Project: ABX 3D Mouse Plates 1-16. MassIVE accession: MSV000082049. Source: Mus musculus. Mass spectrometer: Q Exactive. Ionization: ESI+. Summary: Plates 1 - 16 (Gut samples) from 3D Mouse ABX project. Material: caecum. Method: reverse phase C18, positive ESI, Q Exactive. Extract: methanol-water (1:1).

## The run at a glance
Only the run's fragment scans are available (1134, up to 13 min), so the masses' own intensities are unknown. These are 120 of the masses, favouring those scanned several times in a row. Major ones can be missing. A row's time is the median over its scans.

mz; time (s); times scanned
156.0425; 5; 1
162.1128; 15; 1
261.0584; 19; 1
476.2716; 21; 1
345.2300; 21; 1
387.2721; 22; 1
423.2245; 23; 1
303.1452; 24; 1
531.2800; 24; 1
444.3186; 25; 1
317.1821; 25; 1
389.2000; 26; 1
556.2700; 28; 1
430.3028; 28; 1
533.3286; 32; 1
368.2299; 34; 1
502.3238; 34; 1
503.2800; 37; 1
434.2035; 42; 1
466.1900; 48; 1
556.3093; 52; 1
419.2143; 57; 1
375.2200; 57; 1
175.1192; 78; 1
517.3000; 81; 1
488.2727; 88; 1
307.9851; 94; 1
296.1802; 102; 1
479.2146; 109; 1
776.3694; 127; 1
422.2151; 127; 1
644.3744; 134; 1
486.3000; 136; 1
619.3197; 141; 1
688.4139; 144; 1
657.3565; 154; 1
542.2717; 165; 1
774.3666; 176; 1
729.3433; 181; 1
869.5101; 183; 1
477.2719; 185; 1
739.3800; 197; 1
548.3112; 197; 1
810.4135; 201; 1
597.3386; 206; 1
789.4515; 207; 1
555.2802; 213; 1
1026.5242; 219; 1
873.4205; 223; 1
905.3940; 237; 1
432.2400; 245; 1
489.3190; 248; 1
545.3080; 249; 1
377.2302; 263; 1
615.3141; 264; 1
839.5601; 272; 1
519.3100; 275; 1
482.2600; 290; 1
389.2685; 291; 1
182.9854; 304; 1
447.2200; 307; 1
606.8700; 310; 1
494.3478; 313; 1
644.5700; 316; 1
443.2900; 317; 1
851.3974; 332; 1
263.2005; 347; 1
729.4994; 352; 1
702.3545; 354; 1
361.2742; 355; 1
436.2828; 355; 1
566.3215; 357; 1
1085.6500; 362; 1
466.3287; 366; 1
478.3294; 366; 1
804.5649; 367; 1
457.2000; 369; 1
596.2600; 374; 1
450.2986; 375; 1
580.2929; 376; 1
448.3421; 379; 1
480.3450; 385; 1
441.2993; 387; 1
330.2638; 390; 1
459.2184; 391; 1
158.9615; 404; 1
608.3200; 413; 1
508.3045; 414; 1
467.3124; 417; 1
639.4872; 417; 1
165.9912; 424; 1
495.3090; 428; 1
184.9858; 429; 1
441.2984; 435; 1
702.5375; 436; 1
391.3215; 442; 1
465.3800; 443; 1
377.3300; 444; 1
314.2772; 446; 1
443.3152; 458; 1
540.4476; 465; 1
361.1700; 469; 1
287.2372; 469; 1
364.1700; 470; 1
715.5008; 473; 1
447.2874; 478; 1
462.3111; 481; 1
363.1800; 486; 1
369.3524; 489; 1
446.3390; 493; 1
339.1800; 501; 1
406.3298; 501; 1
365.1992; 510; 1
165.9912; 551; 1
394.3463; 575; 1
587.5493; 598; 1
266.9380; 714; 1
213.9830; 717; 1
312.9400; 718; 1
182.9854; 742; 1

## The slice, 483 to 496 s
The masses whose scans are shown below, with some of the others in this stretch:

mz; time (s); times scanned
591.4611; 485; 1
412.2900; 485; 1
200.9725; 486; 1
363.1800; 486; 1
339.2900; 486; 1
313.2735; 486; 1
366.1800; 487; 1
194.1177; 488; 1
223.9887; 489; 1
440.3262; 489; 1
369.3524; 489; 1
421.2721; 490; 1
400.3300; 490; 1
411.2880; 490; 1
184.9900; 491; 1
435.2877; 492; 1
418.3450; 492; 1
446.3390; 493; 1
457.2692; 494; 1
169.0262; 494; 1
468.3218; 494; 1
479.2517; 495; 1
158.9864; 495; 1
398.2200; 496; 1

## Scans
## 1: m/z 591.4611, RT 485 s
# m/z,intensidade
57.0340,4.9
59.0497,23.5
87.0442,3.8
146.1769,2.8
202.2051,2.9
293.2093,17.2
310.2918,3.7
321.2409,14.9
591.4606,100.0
Tentative composition C34H64NaO6+. This scan alone may not settle the call.
Structure candidates for C34H64O6 [M+Na]+, most likely first:
4,7-di(nonanoyloxy)heptyl nonanoate, CCCCCCCCC(=O)OCCCC(CCCOC(=O)CCCCCCCC)OC(=O)CCCCCCCC: 0.10
not listed: 0.90
Fragment ions:
57.0340 = C3H5O+
59.0497 = C3H7O+
87.0442 = C4H7O2+
293.2093 = C16H30NaO3+
321.2409 = C18H34NaO3+
591.4606 = C34H64NaO6+ (precursor)

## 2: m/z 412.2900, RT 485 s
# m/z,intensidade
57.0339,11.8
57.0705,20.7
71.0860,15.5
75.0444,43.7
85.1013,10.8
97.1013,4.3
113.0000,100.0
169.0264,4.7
Small ions: 85.1013 C6H13+, 75.0444 C3H7O2+, 71.0860 C5H11+, 57.0705 C4H9+, 57.0339 C3H5O+.

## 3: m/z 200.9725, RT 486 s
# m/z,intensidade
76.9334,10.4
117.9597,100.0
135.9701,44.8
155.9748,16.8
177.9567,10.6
Reads as inorganic or metal-containing ion.

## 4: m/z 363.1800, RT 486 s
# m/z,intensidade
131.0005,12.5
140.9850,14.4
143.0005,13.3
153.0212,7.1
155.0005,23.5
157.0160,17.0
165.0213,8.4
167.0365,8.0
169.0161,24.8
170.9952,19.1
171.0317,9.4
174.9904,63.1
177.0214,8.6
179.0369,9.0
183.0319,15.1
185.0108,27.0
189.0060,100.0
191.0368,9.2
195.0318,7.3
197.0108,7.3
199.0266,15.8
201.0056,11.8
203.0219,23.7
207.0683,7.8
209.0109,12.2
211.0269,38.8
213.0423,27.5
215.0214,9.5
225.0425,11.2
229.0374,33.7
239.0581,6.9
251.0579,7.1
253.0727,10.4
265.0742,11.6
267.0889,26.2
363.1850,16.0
Reads as metal adduct ion.

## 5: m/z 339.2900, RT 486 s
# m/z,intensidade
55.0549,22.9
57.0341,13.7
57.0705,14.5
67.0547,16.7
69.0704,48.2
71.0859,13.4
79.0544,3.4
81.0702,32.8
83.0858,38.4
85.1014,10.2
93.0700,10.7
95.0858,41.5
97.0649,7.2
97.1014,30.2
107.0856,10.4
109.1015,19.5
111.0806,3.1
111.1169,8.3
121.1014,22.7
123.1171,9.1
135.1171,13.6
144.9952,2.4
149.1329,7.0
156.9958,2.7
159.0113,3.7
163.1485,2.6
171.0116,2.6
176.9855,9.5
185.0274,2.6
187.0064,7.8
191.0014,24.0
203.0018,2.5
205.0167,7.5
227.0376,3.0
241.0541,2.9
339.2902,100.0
C21H39O3+; most likely C21H40O4 as [M+H-H2O]+. No structure assigned. Class: Glycerolipids.
Fragment ions:
55.0549 = C4H7+
57.0341 = C3H5O+
57.0705 = C4H9+
67.0547 = C5H7+
69.0704 = C5H9+
71.0859 = C5H11+
79.0544 = C6H7+
81.0702 = C6H9+
83.0858 = C6H11+
85.1014 = C6H13+
93.0700 = C7H9+
95.0858 = C7H11+
97.0649 = C6H9O+
97.1014 = C7H13+
107.0856 = C8H11+
109.1015 = C8H13+
111.0806 = C7H11O+
111.1169 = C8H15+
121.1014 = C9H13+
123.1171 = C9H15+
135.1171 = C10H15+
149.1329 = C11H17+
163.1485 = C12H19+
339.2902 = C21H39O3+ (precursor)

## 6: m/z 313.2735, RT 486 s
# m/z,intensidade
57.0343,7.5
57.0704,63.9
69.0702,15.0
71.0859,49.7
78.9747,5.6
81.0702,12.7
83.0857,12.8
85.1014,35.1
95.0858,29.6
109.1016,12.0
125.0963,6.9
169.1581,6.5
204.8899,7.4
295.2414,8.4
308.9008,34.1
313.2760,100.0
Probably MG 16:0, C19H38O4, as [M+H-H2O]+.
Fragment ions:
57.0343 = C3H5O+
57.0704 = C4H9+
69.0702 = C5H9+
71.0859 = C5H11+
81.0702 = C6H9+
83.0857 = C6H11+
85.1014 = C6H13+
95.0858 = C7H11+
109.1016 = C8H13+
125.0963 = C8H13O+
169.1581 = C11H21O+
313.2760 = C19H37O3+ (precursor)

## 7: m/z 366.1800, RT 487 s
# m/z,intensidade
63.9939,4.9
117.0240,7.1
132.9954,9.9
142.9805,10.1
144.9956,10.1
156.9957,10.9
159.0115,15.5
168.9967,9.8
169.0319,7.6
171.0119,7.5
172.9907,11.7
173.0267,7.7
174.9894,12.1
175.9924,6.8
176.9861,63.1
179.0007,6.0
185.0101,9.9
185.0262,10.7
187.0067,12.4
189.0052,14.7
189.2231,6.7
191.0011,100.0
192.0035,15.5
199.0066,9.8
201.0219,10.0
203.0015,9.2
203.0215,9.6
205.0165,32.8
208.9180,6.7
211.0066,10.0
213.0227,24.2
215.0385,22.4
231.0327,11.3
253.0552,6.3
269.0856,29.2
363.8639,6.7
Reads as calcium adduct ion (CaC14H32NO7+).

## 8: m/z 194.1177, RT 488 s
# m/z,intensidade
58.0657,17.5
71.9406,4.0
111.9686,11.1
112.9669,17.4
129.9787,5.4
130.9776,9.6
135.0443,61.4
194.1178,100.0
C11H16NO2+; most likely C11H16NO2 as [M]+. No structure assigned.
Structure candidates for C11H16NO2 [M]+, most likely first:
(4-carboxyphenyl)methyl-trimethylazanium, C[N+](C)(C)Cc1ccc(C(=O)O)cc1: 0.51
not listed: 0.49
Fragment ions:
58.0657 = C3H8N+
135.0443 = C8H7O2+ loss of C3H9N
194.1178 = C11H16NO2+ (precursor)

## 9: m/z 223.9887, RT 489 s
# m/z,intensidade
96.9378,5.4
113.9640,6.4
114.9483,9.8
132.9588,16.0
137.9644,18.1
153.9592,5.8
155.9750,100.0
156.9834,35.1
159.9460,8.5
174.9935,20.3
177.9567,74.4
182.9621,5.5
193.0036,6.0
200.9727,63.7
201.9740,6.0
Reads as inorganic or metal-containing ion.

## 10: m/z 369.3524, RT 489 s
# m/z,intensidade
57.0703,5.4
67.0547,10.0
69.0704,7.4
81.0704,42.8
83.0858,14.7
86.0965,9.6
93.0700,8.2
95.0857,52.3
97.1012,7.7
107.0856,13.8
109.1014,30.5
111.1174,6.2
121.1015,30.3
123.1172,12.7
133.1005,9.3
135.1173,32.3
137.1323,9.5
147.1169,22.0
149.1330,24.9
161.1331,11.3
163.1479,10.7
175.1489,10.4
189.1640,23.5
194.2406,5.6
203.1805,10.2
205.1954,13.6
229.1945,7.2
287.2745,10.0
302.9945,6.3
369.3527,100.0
Formula only (level 4): ion C27H45+; adduct uncertain.
Fragment ions:
57.0703 = C4H9+
67.0547 = C5H7+
69.0704 = C5H9+
81.0704 = C6H9+
83.0858 = C6H11+
93.0700 = C7H9+
95.0857 = C7H11+
97.1012 = C7H13+
107.0856 = C8H11+
109.1014 = C8H13+
111.1174 = C8H15+
121.1015 = C9H13+
123.1172 = C9H15+
133.1005 = C10H13+
135.1173 = C10H15+
137.1323 = C10H17+
147.1169 = C11H15+
149.1330 = C11H17+
161.1331 = C12H17+
163.1479 = C12H19+
175.1489 = C13H19+
189.1640 = C14H21+
203.1805 = C15H23+
205.1954 = C15H25+
287.2745 = C21H35+ loss of C6H10
369.3527 = C27H45+ (precursor)

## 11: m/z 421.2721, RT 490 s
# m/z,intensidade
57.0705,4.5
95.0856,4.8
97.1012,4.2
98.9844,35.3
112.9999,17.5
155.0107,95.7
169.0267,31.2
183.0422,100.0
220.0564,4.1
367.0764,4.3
Tentative composition C21H42O6P+.
Fragment ions:
57.0705 = C4H9+
95.0856 = C7H11+
97.1012 = C7H13+
98.9844 = H4O4P+
112.9999 = CH6O4P+
155.0107 = C3H8O5P+
169.0267 = C4H10O5P+
183.0422 = C5H12O5P+

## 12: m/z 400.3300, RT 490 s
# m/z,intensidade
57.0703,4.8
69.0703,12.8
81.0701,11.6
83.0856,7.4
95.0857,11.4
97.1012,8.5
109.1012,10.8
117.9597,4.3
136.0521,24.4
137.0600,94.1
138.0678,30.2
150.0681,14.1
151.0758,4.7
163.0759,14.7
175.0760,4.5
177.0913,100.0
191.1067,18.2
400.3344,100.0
Small ions: 109.1012 C8H13+, 97.1012 C7H13+, 95.0857 C7H11+, 83.0856 C6H11+, 81.0701 C6H9+, 69.0703 C5H9+.

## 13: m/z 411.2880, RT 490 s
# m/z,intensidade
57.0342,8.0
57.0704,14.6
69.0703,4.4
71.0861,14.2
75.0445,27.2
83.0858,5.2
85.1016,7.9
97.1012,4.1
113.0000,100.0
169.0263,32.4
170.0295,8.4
[M+H]+ of C20H43O6P; a weak lead is mlpa(O-16:0), CCCCCCCCCCCCCCCCOCC(O)COP(=O)(O)OC or something close to it. Class: Glycerophospholipids.
Fragment ions:
57.0342 = C3H5O+
57.0704 = C4H9+
69.0703 = C5H9+
71.0861 = C5H11+
75.0445 = C3H7O2+
83.0858 = C6H11+
85.1016 = C6H13+
97.1012 = C7H13+
113.0000 = CH6O4P+
169.0263 = C4H10O5P+

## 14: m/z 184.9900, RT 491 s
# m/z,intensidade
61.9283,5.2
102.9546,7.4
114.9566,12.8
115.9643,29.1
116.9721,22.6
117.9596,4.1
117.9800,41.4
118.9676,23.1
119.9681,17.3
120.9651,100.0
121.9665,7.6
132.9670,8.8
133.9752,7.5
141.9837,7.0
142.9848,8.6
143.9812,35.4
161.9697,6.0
Reads as inorganic or metal-containing ion.

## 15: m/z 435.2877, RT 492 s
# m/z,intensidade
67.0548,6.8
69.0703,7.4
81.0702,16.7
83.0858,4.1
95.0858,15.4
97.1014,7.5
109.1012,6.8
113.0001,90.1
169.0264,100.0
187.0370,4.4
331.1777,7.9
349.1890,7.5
C22H44O6P+; most likely C22H43O6P as [M+H]+. No structure assigned.
Structure candidates for C22H43O6P [M+H]+, most likely first:
CCCCCCCCC=CCCCCCCC=COCC(O)COP(=O)(O)OC (in silico): 0.15
not listed: 0.85
Fragment ions:
67.0548 = C5H7+
69.0703 = C5H9+
81.0702 = C6H9+
83.0858 = C6H11+
95.0858 = C7H11+
97.1014 = C7H13+
109.1012 = C8H13+
113.0001 = CH6O4P+
169.0264 = C4H10O5P+
187.0370 = C4H12O6P+

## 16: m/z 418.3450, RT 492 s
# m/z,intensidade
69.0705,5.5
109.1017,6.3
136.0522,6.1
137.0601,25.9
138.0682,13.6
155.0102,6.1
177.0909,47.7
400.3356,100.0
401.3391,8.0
Neutral losses: H2O to 400.3356. Small ions: 109.1017 C8H13+, 69.0705 C5H9+. Ranked ion formulas (unconfirmed): C23H49NO3P+ 0.24.

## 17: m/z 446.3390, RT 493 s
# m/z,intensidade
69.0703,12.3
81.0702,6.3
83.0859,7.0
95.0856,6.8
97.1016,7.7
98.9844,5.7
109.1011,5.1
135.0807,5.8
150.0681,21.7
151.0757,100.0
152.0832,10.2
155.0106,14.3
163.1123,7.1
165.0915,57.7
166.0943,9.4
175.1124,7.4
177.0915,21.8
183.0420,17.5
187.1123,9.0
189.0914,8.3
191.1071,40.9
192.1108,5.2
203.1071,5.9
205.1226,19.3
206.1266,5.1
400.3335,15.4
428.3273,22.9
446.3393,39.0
Neutral losses: CH2O2 to 400.3335. Ranked ion formulas (unconfirmed): C26H44N3O3+ 0.70. The first would be C26H43N3O3 as [M+H]+. Assuming C26H44N3O3+: fragments: 428.3273 C26H42N3O2+, 400.3335 C25H42N3O+, 205.1226 C13H17O2+, 203.1071 C13H15O2+, 191.1071 C12H15O2+, 189.0914 C12H13O2+, 187.1123 C13H15O+, 177.0915 C11H13O2+, 175.1124 C12H15O+, 165.0915 C10H13O2+, 163.1123 C11H15O+, 151.0757 C9H11O2+, 135.0807 C9H11O+, 109.1011 C8H13+, 97.1016 C7H13+, 95.0856 C7H11+, 83.0859 C6H11+, 81.0702 C6H9+, 69.0703 C5H9+.

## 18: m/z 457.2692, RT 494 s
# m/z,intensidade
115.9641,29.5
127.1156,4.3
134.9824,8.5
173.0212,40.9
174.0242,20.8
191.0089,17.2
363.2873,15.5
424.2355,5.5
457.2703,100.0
Elutes with scan 15, and the two masses fit one molecule, C22H43O6P, as [M+H]+ there and [M+Na]+ here. That would make the ion C22H43NaO6P+.
Fragment ions:
134.9824 = CH5NaO4P+
191.0089 = C4H9NaO5P+
363.2873 = C21H40NaO3+ loss of CH3O3P
457.2703 = C22H43NaO6P+ (precursor)

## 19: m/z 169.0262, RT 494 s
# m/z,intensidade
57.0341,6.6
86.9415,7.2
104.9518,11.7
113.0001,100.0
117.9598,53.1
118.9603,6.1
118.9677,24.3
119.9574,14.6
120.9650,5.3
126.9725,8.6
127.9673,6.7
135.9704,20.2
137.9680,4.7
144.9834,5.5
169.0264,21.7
The ion is C4H10O5P+. This scan alone may not settle the call. Much of the strong signal is not assigned to this ion.

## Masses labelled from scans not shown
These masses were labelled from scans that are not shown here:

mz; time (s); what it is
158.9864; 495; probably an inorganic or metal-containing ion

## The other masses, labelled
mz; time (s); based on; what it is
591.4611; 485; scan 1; tentatively C34H64NaO6+
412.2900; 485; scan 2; unassigned
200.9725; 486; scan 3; probably an inorganic or metal-containing ion
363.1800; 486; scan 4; probably a metal adduct ion
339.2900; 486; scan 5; probably C21H40O4 [M+H-H2O]+
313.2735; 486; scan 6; likely MG 16:0, C19H38O4 [M+H-H2O]+
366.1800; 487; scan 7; probably a calcium adduct ion
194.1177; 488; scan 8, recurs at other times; probably C11H16NO2 [M]+ (perhaps background, or a peak's tail)
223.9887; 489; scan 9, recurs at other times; probably an inorganic or metal-containing ion (perhaps background, or a peak's tail)
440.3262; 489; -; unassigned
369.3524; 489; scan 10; C27H45+
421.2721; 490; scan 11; tentatively C21H42O6P+
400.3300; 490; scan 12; unassigned
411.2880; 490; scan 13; tentatively mlpa(O-16:0) or an isomer, C20H43O6P [M+H]+
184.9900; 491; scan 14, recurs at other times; probably an inorganic or metal-containing ion (perhaps background, or a peak's tail)
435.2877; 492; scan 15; probably C22H43O6P [M+H]+
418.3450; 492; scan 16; unassigned
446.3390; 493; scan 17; unassigned
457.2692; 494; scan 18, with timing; probably [M+Na]+ of the molecule that gives 435.2877 (C22H43O6P)
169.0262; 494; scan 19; probably C4H10O5P+ (the spectrum may be mixed)
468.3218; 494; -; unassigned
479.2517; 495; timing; probably [M+2Na-H]+ of the molecule that gives 435.2877 (C22H43O6P)
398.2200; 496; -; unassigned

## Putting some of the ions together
- At 492 s, 3 masses probably come from one molecule, C22H43O6P: 435.2877 [M+H]+, 457.2692 [M+Na]+ and 479.2517 [M+2Na-H]+.